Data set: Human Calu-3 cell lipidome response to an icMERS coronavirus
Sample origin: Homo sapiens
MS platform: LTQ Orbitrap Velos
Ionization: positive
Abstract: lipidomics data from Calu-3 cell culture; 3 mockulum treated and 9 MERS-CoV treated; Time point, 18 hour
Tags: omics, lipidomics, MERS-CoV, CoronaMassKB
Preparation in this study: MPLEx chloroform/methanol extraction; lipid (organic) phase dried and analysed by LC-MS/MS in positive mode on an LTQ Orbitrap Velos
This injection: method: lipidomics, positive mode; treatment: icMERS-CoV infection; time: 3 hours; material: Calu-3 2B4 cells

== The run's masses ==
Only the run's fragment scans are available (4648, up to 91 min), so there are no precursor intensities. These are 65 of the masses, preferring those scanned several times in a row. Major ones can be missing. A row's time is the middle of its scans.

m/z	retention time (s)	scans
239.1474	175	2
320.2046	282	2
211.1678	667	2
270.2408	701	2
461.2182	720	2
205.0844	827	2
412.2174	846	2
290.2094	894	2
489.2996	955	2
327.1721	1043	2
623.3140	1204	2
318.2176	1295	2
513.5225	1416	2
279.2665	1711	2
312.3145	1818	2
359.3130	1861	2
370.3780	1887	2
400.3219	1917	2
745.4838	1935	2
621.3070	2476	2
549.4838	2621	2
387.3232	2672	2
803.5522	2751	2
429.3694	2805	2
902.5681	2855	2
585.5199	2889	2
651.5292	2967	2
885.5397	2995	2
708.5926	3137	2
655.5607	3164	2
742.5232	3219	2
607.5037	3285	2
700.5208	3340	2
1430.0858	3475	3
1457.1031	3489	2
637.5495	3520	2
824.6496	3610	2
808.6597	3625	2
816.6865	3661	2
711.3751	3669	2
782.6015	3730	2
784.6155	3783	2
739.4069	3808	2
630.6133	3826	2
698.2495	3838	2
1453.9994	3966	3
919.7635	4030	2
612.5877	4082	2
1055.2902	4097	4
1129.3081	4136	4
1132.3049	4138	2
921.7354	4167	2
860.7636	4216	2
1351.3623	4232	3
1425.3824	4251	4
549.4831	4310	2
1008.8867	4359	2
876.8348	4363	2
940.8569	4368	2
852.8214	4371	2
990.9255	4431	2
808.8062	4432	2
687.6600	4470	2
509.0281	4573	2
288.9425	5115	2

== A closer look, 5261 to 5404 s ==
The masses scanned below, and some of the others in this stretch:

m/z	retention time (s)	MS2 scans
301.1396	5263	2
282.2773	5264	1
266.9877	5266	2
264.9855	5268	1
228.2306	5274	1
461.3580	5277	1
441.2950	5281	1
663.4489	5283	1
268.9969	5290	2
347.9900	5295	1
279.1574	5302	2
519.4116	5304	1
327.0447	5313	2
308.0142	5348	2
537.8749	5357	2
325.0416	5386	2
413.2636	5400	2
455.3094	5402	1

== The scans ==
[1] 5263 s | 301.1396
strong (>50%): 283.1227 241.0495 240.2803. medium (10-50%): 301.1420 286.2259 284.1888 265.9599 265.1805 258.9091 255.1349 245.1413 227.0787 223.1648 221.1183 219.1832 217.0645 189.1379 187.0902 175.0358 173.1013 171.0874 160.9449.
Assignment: Best ion formula, uncertain: C16H22NaO4+. This ion alone may not settle the call. Much of the strong signal is not assigned to this ion.

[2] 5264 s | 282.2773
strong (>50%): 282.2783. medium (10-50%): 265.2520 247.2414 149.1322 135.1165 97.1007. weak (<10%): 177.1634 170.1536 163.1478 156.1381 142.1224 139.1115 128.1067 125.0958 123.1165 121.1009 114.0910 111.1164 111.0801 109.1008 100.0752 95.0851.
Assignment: A weak lead: FA 18:1 amide, C18H35NO, [M+H]+.
Peak formulas, by exact mass: 95.0851 C7H11+; 97.1007 C7H13+; 100.0752 C5H10NO+; 109.1008 C8H13+; 111.0801 C7H11O+; 111.1164 C8H15+; 114.0910 C6H12NO+; 121.1009 C9H13+; 123.1165 C9H15+; 125.0958 C8H13O+; 128.1067 C7H14NO+; 135.1165 C10H15+; 139.1115 C9H15O+; 142.1224 C8H16NO+; 149.1322 C11H17+; 156.1381 C9H18NO+; 170.1536 C10H20NO+; 247.2414 C18H31+; 265.2520 C18H33O+; 282.2783 C18H36NO+ (precursor)

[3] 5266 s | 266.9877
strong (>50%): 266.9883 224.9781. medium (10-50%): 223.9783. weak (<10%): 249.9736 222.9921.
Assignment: Reads as inorganic or metal-containing ion.

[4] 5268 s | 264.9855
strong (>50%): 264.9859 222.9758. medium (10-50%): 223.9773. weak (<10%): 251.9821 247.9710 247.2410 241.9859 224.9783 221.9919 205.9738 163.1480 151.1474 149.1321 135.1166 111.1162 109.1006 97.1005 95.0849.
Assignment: Neutral losses: C2H2O to 222.9758. Tentative formulas, best first: C4H11O9P2+, score 0.09.

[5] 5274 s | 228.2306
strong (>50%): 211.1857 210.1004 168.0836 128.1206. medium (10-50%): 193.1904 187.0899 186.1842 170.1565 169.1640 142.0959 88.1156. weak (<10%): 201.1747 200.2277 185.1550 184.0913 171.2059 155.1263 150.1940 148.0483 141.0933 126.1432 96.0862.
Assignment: Best ion formula, uncertain: C14H30NO+. Much of the strong signal is not assigned to this ion.

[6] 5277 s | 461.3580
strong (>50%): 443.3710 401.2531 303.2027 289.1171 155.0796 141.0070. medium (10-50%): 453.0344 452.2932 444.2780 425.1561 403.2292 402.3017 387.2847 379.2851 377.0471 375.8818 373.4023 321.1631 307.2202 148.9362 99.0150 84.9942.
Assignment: Best ion formula, uncertain: C29H49O4+. A better scan would help confirm this. Much of the strong signal is not assigned to this ion.

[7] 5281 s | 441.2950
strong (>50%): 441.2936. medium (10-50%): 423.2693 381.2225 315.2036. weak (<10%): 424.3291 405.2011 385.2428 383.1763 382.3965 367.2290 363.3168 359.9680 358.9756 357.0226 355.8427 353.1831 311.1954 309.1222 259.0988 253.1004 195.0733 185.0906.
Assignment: Best ion formula, uncertain: C26H42NaO4+. This ion alone may not settle the call.

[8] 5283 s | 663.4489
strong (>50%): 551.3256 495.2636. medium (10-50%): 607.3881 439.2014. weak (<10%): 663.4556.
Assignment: [M+H]+ of C42H63O4P; best candidate, uncertain: Tris(2,4-di-tert-butylphenyl)phosphate, CC(C)(C)c1ccc(OP(=O)(Oc2ccc(C(C)(C)C)cc2C(C)(C)C)Oc2ccc(C(C)(C)C)cc2C(C)(C)C)c(C(C)(C)C)c1. Likely class: Organic phosphoric acids and derivatives.
Peak formulas, by exact mass: 439.2014 C26H32O4P+; 495.2636 C30H40O4P+; 551.3256 C34H48O4P+; 607.3881 C38H56O4P+; 663.4556 C42H64O4P+ (precursor)
Structure candidates for C42H63O4P [M+H]+, most likely first: Tris(2,4-di-tert-butylphenyl)phosphate, CC(C)(C)c1ccc(OP(=O)(Oc2ccc(C(C)(C)C)cc2C(C)(C)C)Oc2ccc(C(C)(C)C)cc2C(C)(C)C)c(C(C)(C)C)c1 0.54; tris(3,5-ditert-butylphenyl) phosphate, CC(C)(C)c1cc(OP(=O)(Oc2cc(C(C)(C)C)cc(C(C)(C)C)c2)Oc2cc(C(C)(C)C)cc(C(C)(C)C)c2)cc(C(C)(C)C)c1 0.04; none of these 0.42

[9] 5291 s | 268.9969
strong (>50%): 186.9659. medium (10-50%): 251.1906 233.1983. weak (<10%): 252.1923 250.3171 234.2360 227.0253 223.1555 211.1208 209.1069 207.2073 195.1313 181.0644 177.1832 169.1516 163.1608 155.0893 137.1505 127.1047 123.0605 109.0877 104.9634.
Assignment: Reads as salt cluster ion (C6H9O6Na4+). A better scan would help confirm this.

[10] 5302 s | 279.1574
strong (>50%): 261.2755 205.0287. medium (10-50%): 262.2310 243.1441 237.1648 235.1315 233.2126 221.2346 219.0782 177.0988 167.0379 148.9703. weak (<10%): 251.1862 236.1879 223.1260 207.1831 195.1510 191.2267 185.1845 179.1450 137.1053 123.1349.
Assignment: The ion is C16H23O4+. A better scan would help confirm this. Much of the strong signal is not assigned to this ion.

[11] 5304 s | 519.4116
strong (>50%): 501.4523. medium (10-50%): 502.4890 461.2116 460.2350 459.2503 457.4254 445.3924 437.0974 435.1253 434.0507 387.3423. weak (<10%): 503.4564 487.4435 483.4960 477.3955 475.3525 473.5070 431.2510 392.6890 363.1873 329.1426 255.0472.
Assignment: Best ion formula, uncertain: C31H55N2O4+. A better scan would help confirm this.

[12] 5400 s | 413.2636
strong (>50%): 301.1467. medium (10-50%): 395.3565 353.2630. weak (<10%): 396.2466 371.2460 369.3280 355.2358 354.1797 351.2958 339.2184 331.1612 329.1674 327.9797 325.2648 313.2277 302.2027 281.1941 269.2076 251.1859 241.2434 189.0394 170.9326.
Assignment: Best ion formula, uncertain: C24H38NaO4+.

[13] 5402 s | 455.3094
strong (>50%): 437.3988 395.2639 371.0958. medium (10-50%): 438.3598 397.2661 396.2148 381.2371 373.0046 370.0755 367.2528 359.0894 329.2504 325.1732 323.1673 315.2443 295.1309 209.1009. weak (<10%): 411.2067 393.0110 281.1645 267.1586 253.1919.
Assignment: Best ion formula, uncertain: C27H44NaO4+. A better scan would help confirm this.

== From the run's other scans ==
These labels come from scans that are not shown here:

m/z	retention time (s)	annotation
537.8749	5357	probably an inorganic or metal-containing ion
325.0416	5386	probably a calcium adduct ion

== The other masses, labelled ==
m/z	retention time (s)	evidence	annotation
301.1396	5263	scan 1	tentatively C16H22NaO4+ (the spectrum may be mixed)
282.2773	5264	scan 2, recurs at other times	tentatively FA 18:1 amide, C18H35NO [M+H]+, usually a lab contaminant (perhaps background, or a peak's tail)
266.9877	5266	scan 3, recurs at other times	probably an inorganic or metal-containing ion (perhaps background, or a peak's tail)
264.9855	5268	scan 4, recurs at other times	not assigned (perhaps background, or a peak's tail)
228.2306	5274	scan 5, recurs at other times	tentatively C14H30NO+ (the spectrum may be mixed) (perhaps background, or a peak's tail)
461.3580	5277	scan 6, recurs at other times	tentatively C29H49O4+ (the spectrum may be mixed) (perhaps background, or a peak's tail)
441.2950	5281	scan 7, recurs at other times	tentatively C26H42NaO4+ (perhaps background, or a peak's tail)
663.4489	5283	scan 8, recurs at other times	tentatively Tris(2,4-di-tert-butylphenyl)phosphate, C42H63O4P [M+H]+, usually a lab contaminant (perhaps background, or a peak's tail)
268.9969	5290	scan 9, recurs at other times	probably a salt cluster ion (perhaps background, or a peak's tail)
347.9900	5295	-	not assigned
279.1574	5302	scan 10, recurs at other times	probably C16H23O4+ (the spectrum may be mixed) (perhaps background, or a peak's tail)
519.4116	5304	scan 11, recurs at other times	tentatively C31H55N2O4+ (perhaps background, or a peak's tail)
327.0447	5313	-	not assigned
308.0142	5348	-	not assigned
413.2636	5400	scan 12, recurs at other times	tentatively C24H38NaO4+ (perhaps background, or a peak's tail)
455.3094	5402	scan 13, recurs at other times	tentatively C27H44NaO4+ (perhaps background, or a peak's tail)